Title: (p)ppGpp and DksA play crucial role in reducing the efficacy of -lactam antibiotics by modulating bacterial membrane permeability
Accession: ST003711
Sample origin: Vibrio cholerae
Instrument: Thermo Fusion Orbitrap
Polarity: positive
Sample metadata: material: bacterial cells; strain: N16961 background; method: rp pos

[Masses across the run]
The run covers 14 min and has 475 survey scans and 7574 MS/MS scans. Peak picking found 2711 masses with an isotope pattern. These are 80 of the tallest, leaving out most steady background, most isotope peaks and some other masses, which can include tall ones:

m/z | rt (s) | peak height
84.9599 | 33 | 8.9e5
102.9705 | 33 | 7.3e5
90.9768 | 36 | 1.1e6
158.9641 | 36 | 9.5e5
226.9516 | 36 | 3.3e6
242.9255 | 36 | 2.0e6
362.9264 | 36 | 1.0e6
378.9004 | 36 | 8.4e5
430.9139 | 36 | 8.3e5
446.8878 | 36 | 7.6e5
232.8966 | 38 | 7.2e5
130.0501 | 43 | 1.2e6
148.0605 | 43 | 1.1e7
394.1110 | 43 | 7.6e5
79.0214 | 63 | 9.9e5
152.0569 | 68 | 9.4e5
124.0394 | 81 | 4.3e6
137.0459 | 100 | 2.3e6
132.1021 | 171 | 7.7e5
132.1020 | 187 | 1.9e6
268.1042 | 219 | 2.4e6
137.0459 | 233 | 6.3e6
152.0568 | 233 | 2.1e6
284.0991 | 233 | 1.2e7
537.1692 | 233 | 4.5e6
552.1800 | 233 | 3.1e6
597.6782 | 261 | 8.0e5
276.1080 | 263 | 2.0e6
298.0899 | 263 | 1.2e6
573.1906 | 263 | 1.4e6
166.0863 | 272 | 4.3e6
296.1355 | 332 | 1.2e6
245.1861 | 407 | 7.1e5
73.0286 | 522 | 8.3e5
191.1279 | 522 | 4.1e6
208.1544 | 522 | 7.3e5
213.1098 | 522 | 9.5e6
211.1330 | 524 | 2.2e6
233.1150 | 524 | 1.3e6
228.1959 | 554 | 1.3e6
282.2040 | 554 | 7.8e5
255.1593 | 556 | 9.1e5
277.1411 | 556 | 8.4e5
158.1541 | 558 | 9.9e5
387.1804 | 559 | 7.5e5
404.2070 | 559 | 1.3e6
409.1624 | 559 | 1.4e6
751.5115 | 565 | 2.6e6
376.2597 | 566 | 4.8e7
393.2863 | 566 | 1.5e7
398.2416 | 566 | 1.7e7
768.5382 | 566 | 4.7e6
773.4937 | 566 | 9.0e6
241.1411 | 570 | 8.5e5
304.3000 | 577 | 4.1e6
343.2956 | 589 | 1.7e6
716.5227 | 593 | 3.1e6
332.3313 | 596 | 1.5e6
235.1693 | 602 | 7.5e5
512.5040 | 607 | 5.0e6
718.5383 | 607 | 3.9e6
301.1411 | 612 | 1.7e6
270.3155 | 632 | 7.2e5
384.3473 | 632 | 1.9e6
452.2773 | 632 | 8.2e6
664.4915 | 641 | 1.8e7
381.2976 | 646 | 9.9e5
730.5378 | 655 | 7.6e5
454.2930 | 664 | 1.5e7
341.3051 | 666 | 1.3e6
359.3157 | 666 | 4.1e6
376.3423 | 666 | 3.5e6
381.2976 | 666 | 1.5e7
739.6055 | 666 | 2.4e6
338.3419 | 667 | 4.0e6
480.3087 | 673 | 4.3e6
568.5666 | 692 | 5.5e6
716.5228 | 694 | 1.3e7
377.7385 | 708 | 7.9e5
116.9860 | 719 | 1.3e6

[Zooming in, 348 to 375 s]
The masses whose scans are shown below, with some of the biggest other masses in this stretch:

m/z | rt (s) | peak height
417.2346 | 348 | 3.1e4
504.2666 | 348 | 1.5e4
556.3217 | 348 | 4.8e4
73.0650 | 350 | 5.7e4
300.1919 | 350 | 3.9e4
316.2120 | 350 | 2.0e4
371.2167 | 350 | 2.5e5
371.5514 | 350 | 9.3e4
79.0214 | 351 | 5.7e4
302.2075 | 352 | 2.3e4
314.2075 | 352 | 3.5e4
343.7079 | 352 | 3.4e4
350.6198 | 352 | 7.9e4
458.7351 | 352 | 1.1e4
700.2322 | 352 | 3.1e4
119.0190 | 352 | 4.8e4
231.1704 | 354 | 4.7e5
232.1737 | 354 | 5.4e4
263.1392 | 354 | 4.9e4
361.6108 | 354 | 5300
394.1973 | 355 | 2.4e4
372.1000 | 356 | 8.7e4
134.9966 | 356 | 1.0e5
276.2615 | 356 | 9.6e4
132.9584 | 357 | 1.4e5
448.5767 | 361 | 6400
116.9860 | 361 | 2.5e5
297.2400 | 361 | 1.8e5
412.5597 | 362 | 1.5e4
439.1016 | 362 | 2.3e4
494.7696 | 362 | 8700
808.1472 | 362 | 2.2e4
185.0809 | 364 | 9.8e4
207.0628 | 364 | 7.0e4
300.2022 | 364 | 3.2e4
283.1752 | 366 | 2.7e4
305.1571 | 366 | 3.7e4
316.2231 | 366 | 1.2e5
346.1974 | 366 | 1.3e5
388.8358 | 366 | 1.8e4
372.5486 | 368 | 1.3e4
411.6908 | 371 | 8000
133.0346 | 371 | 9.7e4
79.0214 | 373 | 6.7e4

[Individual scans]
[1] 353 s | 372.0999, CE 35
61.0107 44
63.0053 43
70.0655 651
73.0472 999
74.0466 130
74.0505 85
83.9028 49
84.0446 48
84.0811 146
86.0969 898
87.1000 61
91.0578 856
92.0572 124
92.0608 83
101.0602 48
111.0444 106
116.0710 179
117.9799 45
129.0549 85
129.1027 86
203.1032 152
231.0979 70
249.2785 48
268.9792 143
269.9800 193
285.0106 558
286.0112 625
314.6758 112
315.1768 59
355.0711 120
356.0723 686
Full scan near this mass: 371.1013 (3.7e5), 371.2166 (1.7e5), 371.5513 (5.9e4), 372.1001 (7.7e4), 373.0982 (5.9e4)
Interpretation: Fragments with one fitting formula: 129.1027 C6H13N2O+, 129.0549 C6H9O3+, 116.0710 C5H10NO2+, 111.0444 C6H7O2+, 86.0969 C5H12N+, 84.0811 C5H10N+, 70.0655 C4H8N+. Possible markers: 86.0969 (leucine or isoleucine immonium), 70.0655 (proline immonium). The spectrum may be mixed.

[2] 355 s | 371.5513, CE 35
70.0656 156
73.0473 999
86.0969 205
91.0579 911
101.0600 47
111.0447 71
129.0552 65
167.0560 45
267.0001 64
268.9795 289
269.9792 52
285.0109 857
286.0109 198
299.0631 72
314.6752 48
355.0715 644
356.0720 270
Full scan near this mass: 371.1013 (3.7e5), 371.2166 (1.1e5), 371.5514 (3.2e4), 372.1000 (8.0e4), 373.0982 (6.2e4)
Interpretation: Likely siloxane background ion. (p = 0.95) The spectrum may be mixed.

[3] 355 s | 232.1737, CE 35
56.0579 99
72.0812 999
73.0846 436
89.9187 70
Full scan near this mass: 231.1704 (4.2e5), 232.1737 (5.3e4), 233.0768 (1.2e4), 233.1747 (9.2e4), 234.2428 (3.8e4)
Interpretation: Likely formula C11H22N2O3 ([M+H]+, ion C11H23N2O3+). (p = 0.93) Likely class: Carboxylic acids and derivatives. The selected precursor is its M+1 isotope peak.

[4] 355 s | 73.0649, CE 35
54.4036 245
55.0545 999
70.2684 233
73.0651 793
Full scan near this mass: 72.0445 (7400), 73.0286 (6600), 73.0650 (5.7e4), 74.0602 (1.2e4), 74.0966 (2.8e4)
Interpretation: Ion formula C4H9O+; adduct and structure open. A better scan would help confirm this. (p = 0.97).
Candidates for C4H8O [M+H]+, with the chance of each:
  2-methylpropanal, CC(C)C=O, p=0.13
  Butanone, CCC(C)=O, p=0.07
  not listed, p=0.80
Peaks:
  55.0545 C4H7+ loss of H2O
  73.0651 C4H9O+ (precursor)

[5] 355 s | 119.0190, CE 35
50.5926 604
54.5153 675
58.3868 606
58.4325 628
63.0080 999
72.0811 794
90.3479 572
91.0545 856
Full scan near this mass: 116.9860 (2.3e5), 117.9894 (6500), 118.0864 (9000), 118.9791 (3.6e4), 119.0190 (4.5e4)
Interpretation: Probably not a sample metabolite as such: magnesium adduct ion, MgC2H7O4+. A better scan would help confirm this. (p = 0.64)

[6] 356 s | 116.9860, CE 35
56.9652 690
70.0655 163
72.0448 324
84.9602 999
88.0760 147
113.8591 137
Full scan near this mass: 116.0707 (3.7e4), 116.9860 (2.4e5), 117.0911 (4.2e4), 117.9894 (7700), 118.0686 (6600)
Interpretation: Likely inorganic or metal-containing ion. A better scan would help confirm this. (p = 0.78)

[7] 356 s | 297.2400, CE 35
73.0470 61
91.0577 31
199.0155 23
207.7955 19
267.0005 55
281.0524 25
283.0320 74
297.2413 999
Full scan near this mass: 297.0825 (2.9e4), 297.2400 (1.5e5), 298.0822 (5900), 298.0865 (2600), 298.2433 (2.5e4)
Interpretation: Ion formula C16H34NaO3+; adduct and structure open. Another ion of the same compound would help confirm this.

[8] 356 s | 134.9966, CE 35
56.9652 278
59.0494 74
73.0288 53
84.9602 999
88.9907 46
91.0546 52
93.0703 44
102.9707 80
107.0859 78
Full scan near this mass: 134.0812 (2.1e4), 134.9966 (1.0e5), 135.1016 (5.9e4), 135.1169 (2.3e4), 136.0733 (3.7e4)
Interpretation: Probably not a sample metabolite as such: calcium adduct ion, CaC2H7O4+. (p = 0.78) The spectrum may be mixed.

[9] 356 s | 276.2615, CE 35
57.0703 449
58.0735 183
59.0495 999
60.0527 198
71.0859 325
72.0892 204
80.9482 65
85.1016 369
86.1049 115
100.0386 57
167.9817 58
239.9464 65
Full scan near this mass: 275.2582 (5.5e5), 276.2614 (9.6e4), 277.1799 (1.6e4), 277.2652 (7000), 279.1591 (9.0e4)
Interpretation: Likely formula C16H34O3 ([M+H]+, ion C16H35O3+). The selected precursor is its M+1 isotope peak. (p = 0.92)

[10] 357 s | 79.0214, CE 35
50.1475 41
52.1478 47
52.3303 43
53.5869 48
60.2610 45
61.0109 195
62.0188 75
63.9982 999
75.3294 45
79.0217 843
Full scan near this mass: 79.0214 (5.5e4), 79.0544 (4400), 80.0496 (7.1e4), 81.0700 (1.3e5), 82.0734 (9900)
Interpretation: Dimethyl sulfoxide, C[S+](C)[O-]; C2H6OS, [M+H]+. No standard was run. (p = 0.90).
Candidates for C2H6OS [M+H]+, with the chance of each:
  Dimethyl sulfoxide, C[S+](C)[O-], p=0.90
  not listed, p=0.10
Peaks:
  61.0109 C2H5S+ loss of H2O
  79.0217 C2H7OS+ (precursor)

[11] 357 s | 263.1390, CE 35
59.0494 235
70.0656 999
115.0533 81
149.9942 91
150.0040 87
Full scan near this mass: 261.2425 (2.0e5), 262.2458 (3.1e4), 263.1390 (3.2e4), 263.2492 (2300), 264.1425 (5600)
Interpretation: Ion formula probably C14H19N2O3+. (p = 0.59).
Candidates for C14H18N2O3 [M+H]+, with the chance of each:
  Prolylyphenylalanine, O=C(O)C(Cc1ccccc1)NC(=O)C1CCCN1, p=0.25
  not listed, p=0.75
Peaks:
  59.0494 C3H7O+
  70.0656 C4H8N+ loss of C10H11NO3

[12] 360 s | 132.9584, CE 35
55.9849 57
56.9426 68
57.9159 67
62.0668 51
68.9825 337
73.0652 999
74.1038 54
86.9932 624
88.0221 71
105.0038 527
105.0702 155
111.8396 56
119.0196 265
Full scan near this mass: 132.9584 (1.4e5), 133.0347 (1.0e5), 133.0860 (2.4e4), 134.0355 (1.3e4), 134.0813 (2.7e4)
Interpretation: Not annotated. The spectrum may be mixed.

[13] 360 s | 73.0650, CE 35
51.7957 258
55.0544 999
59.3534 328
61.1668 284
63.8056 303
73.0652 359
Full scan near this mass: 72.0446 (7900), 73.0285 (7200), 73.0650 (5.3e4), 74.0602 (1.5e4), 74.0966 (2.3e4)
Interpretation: Ion formula C4H9O+; adduct and structure open. A better scan would help confirm this.

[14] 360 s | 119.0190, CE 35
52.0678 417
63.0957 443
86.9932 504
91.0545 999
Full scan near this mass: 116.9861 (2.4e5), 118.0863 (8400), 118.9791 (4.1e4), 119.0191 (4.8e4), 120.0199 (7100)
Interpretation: Probably not a sample metabolite as such: magnesium adduct ion, MgC2H7O4+. A better scan would help confirm this. (p = 0.73) The spectrum may be mixed.

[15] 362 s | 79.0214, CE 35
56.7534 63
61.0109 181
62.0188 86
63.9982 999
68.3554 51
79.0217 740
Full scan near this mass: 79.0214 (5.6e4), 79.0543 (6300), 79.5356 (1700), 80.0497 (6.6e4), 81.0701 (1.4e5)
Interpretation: Dimethyl sulfoxide, C[S+](C)[O-]; C2H6OS, [M+H]+. No standard was run. (p = 0.90).
Candidates for C2H6OS [M+H]+, with the chance of each:
  Dimethyl sulfoxide, C[S+](C)[O-], p=0.90
  not listed, p=0.10
Peaks:
  61.0109 C2H5S+ loss of H2O
  79.0217 C2H7OS+ (precursor)

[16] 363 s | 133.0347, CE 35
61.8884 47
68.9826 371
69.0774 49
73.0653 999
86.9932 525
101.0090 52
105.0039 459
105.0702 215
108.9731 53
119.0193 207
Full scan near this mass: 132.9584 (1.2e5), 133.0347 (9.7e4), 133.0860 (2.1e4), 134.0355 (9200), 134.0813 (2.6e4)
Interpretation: Probably not a sample metabolite as such: magnesium adduct ion, MgC3H9O4+. (p = 0.97) The spectrum may be mixed.

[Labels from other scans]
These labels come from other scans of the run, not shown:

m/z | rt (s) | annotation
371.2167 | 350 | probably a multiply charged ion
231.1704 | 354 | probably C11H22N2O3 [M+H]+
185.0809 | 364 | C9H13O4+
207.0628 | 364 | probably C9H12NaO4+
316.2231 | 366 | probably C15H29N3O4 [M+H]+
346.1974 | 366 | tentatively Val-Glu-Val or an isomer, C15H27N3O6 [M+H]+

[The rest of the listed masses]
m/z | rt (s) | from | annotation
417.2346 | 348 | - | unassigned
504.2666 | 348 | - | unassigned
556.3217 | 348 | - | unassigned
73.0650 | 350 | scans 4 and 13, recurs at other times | probably C4H9O+ (perhaps background, or a peak's tail)
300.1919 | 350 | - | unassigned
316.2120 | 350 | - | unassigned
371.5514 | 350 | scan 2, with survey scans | probably an isotope peak of 371.2167
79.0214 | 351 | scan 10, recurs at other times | Dimethyl sulfoxide, C2H6OS [M+H]+, usually a lab contaminant (perhaps background, or a peak's tail)
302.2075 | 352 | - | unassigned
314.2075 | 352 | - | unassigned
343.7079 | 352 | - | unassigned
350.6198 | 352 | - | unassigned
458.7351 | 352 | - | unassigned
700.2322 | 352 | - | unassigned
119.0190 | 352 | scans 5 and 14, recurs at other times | probably a magnesium adduct ion (perhaps background, or a peak's tail)
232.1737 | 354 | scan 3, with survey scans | probably an isotope peak of 231.1704
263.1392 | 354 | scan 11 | tentatively C14H19N2O3+
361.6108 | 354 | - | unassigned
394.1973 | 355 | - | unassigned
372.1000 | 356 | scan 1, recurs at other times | unassigned (perhaps background, or a peak's tail)
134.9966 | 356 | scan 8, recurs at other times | probably a calcium adduct ion (perhaps background, or a peak's tail)
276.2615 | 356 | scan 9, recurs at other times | perhaps an isotope peak of C16H35O3+ (perhaps background, or a peak's tail)
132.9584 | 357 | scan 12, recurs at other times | unassigned (perhaps background, or a peak's tail)
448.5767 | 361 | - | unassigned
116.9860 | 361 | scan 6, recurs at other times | probably an inorganic or metal-containing ion (perhaps background, or a peak's tail)
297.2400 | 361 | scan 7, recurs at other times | probably C16H34NaO3+ (perhaps background, or a peak's tail)
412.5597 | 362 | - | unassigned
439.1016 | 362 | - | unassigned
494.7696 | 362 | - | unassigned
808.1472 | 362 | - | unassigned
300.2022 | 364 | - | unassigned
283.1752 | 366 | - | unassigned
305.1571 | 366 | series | probably an ethoxylated polymer, one of a series 44.026 Da apart in neutral mass
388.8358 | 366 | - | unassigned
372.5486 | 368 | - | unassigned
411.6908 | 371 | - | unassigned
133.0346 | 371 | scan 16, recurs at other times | probably a magnesium adduct ion (perhaps background, or a peak's tail)
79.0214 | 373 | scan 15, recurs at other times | Dimethyl sulfoxide, C2H6OS [M+H]+, usually a lab contaminant (perhaps background, or a peak's tail)